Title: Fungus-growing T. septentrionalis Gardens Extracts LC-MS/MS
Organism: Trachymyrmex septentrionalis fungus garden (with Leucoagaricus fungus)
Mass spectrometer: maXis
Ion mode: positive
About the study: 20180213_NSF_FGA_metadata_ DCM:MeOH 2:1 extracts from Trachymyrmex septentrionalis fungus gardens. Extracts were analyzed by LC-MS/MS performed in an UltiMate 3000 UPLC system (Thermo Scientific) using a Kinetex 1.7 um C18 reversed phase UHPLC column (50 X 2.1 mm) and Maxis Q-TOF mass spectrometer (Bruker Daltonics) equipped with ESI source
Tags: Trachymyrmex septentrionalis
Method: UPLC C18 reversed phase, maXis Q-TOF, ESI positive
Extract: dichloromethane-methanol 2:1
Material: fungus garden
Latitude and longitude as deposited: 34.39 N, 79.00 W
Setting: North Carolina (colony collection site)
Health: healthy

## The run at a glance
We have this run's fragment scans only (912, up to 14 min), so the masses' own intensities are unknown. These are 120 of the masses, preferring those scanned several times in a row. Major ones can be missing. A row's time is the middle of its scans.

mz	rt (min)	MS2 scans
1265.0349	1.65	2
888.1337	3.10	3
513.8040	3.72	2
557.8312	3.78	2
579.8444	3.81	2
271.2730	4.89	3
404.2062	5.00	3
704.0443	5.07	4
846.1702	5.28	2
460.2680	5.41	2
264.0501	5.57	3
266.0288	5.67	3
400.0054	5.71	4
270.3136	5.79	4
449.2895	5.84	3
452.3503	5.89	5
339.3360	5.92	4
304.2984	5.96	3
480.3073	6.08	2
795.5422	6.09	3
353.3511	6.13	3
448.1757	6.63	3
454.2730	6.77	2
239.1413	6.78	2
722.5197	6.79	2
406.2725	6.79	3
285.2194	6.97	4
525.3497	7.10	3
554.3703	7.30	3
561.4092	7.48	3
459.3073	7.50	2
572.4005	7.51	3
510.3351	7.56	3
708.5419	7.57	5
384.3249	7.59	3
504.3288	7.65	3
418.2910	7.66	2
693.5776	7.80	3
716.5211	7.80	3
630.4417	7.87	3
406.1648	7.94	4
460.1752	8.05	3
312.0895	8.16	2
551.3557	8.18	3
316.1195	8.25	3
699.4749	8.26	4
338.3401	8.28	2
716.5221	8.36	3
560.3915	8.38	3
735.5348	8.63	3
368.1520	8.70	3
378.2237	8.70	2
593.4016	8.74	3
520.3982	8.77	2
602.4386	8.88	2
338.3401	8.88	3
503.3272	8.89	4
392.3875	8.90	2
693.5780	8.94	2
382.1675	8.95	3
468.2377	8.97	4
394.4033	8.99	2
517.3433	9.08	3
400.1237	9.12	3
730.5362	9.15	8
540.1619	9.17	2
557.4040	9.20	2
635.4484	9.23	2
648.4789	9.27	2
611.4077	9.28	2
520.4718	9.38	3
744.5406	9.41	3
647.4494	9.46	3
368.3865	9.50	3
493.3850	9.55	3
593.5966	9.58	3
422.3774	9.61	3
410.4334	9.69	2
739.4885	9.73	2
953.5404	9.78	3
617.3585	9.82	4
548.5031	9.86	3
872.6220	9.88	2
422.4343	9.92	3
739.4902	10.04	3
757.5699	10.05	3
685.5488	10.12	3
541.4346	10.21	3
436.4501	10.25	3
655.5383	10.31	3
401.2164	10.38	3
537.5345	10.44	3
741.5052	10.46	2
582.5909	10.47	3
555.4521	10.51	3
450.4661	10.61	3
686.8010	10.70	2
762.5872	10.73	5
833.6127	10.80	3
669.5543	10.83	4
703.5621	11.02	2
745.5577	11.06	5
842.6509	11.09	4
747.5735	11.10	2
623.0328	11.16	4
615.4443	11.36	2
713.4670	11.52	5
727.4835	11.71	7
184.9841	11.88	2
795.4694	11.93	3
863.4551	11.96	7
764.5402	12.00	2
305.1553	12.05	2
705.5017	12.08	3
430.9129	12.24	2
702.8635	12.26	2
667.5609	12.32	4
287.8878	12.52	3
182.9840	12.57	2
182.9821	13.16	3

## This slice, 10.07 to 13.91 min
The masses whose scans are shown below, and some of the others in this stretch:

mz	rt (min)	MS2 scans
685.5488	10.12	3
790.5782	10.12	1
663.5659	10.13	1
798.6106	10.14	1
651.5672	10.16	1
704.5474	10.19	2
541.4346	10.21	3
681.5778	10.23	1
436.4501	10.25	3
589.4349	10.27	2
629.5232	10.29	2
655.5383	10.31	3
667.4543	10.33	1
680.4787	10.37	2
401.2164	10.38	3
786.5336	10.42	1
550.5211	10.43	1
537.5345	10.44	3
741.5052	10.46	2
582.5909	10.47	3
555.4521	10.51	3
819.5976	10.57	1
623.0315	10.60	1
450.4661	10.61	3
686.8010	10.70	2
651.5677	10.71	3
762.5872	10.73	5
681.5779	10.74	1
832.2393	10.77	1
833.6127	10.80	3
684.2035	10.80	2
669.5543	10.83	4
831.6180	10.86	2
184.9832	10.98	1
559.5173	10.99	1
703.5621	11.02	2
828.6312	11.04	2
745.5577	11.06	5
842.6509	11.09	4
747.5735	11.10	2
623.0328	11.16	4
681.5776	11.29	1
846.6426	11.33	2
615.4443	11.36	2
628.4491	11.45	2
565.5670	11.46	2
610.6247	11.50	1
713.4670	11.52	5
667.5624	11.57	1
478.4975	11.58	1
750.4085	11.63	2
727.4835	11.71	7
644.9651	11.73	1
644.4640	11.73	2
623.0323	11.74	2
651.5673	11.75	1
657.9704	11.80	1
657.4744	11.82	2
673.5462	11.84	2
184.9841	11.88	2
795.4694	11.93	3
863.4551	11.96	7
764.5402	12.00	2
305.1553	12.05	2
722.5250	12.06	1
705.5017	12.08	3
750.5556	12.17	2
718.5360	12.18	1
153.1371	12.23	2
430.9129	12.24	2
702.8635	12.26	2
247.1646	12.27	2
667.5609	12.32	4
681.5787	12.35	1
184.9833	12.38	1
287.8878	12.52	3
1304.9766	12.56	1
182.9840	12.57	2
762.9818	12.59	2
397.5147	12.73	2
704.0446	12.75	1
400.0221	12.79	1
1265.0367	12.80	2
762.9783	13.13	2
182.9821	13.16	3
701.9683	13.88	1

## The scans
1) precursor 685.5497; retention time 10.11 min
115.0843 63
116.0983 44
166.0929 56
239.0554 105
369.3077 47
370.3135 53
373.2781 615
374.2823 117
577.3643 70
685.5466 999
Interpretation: The ion is C40H74N2NaO5+. This ion alone may not settle the call.
Assigned peaks: 369.3077: C19H42N2NaO3+ | 370.3135: C25H40NO+ | 373.2781: C27H35N+• | 685.5466: precursor

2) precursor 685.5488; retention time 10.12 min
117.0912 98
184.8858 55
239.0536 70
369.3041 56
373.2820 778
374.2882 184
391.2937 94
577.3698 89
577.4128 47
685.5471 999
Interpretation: Ion formula probably C40H74N2NaO5+.
Candidates for C40H74N2O5 [M+Na]+, with the chance of each: Cepaciamide A, CCCCCCCCCCCCCC(CC(=O)NC1CCCNC1=O)OC(=O)C(O)CCC1CC1CCCCCCCCCCCC: 0.19 | CCCCCCCCCCCCCC(CC(=O)NC1CCCNC1=O)OC(=O)C(O)CCCCCCCCC1CC1CCCCCC: 0.07 | other: 0.74
Assigned peaks: 117.0912: C6H13O2+ | 373.2820: C21H38N2NaO2+ | 685.5471: precursor

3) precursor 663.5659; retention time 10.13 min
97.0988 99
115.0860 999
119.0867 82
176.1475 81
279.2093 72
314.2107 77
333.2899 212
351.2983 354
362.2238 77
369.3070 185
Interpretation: The ion is C40H75N2O5+. Likely class: Carboxylic acids and derivatives.
Assigned peaks: 115.0860: C5H11N2O+ | 119.0867: C9H11+ | 279.2093: C21H27+ | 314.2107: C20H28NO2+ | 333.2899: C21H37N2O+ | 351.2983: C21H39N2O2+

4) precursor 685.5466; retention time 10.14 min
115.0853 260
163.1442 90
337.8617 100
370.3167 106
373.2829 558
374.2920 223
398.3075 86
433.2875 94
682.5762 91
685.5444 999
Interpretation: The ion is C40H74N2NaO5+. This ion alone may not settle the call.

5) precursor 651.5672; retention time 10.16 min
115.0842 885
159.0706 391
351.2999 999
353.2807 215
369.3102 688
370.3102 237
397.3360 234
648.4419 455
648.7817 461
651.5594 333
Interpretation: Ion formula probably C39H75N2O5+.

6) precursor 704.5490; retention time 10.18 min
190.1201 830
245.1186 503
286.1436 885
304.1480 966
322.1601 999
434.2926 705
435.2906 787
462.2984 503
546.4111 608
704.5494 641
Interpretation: Ion formula probably C42H74NO7+. This scan alone may not settle the call.

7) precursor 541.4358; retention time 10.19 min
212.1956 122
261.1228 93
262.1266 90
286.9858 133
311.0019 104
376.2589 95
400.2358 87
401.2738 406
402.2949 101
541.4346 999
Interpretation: Ion formula probably C30H63NaO4P+. This ion alone may not settle the call.

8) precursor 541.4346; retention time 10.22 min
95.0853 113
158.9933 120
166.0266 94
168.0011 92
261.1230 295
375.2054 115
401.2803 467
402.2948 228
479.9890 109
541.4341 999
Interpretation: Ion formula probably C30H63NaO4P+. This ion alone may not settle the call.

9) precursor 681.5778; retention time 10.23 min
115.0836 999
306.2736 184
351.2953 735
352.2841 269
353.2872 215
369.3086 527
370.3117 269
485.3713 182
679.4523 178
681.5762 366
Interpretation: Ion formula probably C40H77N2O6+.

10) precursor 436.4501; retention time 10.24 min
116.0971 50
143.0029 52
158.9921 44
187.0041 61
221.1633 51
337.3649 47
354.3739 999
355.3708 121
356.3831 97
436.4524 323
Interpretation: The ion is C29H58NO+. This scan alone may not settle the call.
Candidates for C29H57NO [M+H]+, with the chance of each: N-cyclohexyl-N-methyldocosanamide, CCCCCCCCCCCCCCCCCCCCCC(=O)N(C)C1CCCCC1: 0.11 | CCCCCCCCCCCCCCCCCCCCCCC(=O)NC1CCCCC1 (in silico): 0.07 | other: 0.82
Assigned peaks: 354.3739: C23H48NO+ | 436.4524: precursor

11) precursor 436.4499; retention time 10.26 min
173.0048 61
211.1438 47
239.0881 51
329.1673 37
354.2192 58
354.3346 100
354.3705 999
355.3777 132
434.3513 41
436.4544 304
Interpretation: Ion formula probably C29H58NO+. This scan alone may not settle the call.

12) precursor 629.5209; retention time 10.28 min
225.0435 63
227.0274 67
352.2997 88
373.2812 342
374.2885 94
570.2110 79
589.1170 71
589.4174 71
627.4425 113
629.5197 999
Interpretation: Ion formula probably C37H70N2NaO4+. This ion alone may not settle the call.

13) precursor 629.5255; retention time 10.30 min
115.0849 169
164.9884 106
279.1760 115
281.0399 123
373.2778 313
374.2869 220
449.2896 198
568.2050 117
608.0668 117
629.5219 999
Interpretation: Ion formula probably C37H70N2NaO4+. This ion alone may not settle the call.

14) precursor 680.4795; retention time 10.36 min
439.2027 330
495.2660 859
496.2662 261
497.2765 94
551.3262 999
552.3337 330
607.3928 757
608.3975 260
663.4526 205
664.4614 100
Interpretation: Likely Tris(2,4-di-tert-butylphenyl)phosphate, CC(C)(C)c1ccc(OP(=O)(Oc2ccc(C(C)(C)C)cc2C(C)(C)C)Oc2ccc(C(C)(C)C)cc2C(C)(C)C)c(C(C)(C)C)c1 (C42H63O4P, [M+NH4]+). Likely class: Organic phosphoric acids and derivatives.
Candidates for C42H63O4P [M+NH4]+, with the chance of each: Tris(2,4-di-tert-butylphenyl)phosphate, CC(C)(C)c1ccc(OP(=O)(Oc2ccc(C(C)(C)C)cc2C(C)(C)C)Oc2ccc(C(C)(C)C)cc2C(C)(C)C)c(C(C)(C)C)c1: 0.79 | other: 0.21
Assigned peaks: 439.2027: C26H32O4P+ | 495.2660: C30H40O4P+ | 551.3262: C34H48O4P+ | 552.3337: C34H49O4P+• | 607.3928: C38H56O4P+ | 663.4526: C42H64O4P+

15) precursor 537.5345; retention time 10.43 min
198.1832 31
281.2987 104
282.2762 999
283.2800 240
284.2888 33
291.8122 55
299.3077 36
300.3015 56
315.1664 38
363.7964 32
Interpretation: The ion is C34H69N2O2+. This scan alone may not settle the call. Some main peaks are unassigned, so the spectrum may be mixed.

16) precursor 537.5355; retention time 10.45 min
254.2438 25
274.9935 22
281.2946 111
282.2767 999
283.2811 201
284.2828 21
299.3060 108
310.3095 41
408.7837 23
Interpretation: The ion is C34H69N2O2+. This scan alone may not settle the call.

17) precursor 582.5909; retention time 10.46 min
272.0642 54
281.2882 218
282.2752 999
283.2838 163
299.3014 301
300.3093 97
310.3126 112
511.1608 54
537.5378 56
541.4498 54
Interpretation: Ion formula probably C36H76N3O2+. This scan alone may not settle the call. Some main peaks are unassigned, so the spectrum may be mixed.

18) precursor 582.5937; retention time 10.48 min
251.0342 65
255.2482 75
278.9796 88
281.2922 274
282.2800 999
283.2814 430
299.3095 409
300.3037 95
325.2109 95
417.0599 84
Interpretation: Ion formula probably C36H76N3O2+. This scan alone may not settle the call.

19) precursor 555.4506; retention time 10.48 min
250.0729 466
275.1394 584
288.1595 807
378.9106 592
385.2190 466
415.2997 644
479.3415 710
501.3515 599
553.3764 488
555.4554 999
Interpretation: Ion formula probably C31H65NaO4P+. This scan alone may not settle the call. Some main peaks are unassigned, so the spectrum may be mixed.

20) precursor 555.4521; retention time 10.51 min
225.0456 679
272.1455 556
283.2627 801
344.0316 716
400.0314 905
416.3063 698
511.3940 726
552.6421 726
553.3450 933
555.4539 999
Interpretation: Ion formula probably C31H65NaO4P+. This scan alone may not settle the call. Some main peaks are unassigned, so the spectrum may be mixed.

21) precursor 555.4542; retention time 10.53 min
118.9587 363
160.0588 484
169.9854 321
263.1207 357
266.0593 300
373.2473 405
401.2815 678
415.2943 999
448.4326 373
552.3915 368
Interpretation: Ion formula probably C31H65NaO4P+. This scan alone may not settle the call. Some main peaks are unassigned, so the spectrum may be mixed.

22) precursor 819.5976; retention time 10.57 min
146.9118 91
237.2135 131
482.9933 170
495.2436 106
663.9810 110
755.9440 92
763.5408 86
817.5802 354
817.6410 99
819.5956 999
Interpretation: Neutral losses: C4H8 to 763.5408. No confident formula. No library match.

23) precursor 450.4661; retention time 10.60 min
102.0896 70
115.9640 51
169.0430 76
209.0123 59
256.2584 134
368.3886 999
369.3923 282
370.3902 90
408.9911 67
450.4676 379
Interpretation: Ion formula probably C30H60NO+. This scan alone may not settle the call.
Assigned peaks: 368.3886: C24H50NO+ | 450.4676: precursor

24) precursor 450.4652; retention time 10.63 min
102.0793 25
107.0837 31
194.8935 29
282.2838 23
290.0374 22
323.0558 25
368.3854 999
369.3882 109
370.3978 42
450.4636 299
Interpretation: Ion formula probably C30H60NO+. This scan alone may not settle the call.

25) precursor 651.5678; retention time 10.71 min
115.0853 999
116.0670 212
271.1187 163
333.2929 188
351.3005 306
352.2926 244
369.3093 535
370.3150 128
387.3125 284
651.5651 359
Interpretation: No confident formula. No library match.

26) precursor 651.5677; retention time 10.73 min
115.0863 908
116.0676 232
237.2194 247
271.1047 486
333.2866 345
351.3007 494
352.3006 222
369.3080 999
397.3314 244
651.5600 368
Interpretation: Ion formula probably C39H75N2O5+.

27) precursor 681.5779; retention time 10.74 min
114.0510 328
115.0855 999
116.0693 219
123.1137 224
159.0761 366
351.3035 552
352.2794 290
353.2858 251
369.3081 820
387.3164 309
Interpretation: Likely formula C40H76N2O6 ([M+H]+, ion C40H77N2O6+).

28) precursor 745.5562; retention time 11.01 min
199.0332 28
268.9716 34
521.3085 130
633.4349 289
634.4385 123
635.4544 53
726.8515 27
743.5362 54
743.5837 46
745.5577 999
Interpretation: Ion formula probably C43H78NaO8+.
Assigned peaks: 521.3085: C27H46NaO8+ | 633.4349: C35H62NaO8+ | 745.5577: precursor

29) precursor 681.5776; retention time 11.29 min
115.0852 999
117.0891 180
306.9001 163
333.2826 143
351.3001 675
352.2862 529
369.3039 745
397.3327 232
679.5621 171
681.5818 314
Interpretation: Ion formula probably C40H77N2O6+.

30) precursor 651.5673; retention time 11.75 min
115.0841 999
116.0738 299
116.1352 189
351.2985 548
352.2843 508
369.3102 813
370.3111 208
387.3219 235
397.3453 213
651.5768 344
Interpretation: Ion formula probably C39H75N2O5+.

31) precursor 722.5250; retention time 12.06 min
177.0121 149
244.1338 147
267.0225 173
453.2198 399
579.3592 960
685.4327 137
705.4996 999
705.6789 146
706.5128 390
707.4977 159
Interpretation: Ion formula probably C45H73NO4P+. This ion alone may not settle the call.
Assigned peaks: 267.0225: C15H8O3P+ | 453.2198: C27H34O4P+ | 579.3592: C36H52O4P+ | 705.4996: C45H70O4P+ | 706.5128: C45H71O4P+•

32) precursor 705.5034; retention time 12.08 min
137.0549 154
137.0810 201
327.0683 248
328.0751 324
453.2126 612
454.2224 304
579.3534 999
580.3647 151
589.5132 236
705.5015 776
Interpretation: Ion formula probably C45H70O4P+. This scan alone may not settle the call. Some main peaks are unassigned, so the spectrum may be mixed.

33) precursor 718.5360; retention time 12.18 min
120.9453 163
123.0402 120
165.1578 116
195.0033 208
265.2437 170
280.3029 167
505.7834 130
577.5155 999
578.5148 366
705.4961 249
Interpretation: Fragments are those of a phosphatidylethanolamine. Mass fits PE 34:1, C39H76NO8P, as [M+H]+.
Assigned peaks: 577.5155: C37H69O4+ | 578.5148: C36H68NO4+

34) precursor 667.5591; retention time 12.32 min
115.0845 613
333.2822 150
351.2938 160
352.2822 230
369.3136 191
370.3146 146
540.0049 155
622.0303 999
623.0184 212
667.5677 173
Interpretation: No confident formula. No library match.

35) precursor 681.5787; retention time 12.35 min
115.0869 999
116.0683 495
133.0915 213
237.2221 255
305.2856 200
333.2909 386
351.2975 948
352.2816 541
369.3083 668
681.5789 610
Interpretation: Ion formula probably C40H77N2O6+.

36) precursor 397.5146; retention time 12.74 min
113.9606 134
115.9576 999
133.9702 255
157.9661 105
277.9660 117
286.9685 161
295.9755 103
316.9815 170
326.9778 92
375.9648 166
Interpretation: Likely inorganic or metal-containing ion. This scan alone may not settle the call.

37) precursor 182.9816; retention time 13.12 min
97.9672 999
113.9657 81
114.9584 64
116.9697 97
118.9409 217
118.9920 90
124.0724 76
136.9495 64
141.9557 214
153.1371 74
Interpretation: Likely inorganic or metal-containing ion. This scan alone may not settle the call.

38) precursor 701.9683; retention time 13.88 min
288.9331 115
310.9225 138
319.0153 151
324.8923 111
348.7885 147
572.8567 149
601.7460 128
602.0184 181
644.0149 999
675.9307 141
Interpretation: Formula only (level 4): C20H23BrFNO18, [M+K]+.
Assigned peaks: 572.8567: C13H8BrFKO17+ | 602.0184: C19H22BrFNO15+ | 644.0149: C20H23BrNO18+

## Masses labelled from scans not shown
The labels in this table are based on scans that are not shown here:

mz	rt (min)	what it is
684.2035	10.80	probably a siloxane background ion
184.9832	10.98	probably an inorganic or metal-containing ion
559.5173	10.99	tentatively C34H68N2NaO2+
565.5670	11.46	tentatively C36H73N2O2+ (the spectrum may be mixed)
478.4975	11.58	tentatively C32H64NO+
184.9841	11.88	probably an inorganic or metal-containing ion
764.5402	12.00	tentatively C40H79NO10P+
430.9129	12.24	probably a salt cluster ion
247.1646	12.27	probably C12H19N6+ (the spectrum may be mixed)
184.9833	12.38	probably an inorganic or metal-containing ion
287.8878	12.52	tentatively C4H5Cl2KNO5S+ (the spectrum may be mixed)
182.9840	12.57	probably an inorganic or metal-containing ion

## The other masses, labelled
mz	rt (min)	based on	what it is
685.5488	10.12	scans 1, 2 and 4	probably C40H74N2NaO5+
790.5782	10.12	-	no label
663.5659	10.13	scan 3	C40H75N2O5+
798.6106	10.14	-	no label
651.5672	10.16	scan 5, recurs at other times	tentatively C39H75N2O5+ (perhaps background, or a peak's tail)
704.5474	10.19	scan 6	tentatively C42H74NO7+
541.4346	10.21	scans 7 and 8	tentatively C30H63NaO4P+
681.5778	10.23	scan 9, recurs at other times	tentatively C40H77N2O6+ (perhaps background, or a peak's tail)
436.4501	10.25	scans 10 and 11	probably C29H58NO+
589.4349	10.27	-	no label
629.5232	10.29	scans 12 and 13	tentatively C37H70N2NaO4+
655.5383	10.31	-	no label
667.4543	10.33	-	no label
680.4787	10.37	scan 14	likely Tris(2,4-di-tert-butylphenyl)phosphate, C42H63O4P [M+NH4]+, usually a lab contaminant
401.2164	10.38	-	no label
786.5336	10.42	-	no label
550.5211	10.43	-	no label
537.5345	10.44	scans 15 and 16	probably C34H69N2O2+ (the spectrum may be mixed)
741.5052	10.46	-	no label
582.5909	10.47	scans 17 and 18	tentatively C36H76N3O2+ (the spectrum may be mixed)
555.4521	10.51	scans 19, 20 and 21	tentatively C31H65NaO4P+ (the spectrum may be mixed)
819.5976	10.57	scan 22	no label
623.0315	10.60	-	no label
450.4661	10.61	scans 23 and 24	tentatively C30H60NO+
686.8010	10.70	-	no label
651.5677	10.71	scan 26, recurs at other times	tentatively C39H75N2O5+ (perhaps background, or a peak's tail)
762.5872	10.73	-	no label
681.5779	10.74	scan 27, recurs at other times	probably C40H76N2O6 [M+H]+ (perhaps background, or a peak's tail)
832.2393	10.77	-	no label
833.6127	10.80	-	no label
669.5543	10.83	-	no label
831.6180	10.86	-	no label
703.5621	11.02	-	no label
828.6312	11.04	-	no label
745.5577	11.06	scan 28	tentatively C43H78NaO8+
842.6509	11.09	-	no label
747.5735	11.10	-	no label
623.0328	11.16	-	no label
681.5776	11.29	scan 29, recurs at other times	tentatively C40H77N2O6+ (perhaps background, or a peak's tail)
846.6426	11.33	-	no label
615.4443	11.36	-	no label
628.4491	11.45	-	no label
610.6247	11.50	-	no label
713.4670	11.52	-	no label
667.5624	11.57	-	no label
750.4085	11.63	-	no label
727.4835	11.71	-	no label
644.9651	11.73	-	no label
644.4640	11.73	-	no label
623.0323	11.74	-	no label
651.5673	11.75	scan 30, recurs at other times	tentatively C39H75N2O5+ (perhaps background, or a peak's tail)
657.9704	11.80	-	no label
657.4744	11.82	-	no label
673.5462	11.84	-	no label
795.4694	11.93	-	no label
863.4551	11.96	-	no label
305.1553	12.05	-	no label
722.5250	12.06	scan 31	tentatively C45H73NO4P+
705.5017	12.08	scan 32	tentatively C45H70O4P+ (the spectrum may be mixed)
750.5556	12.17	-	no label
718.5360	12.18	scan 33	PE 34:1, C39H76NO8P [M+H]+
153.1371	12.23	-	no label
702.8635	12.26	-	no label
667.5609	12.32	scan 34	no label
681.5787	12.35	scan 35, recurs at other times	tentatively C40H77N2O6+ (perhaps background, or a peak's tail)
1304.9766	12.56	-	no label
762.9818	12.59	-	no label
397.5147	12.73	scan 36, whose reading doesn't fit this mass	no label
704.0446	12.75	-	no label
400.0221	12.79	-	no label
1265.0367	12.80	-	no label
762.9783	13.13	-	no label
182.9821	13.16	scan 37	probably an inorganic or metal-containing ion
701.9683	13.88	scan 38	probably C20H23BrFNO18 [M+K]+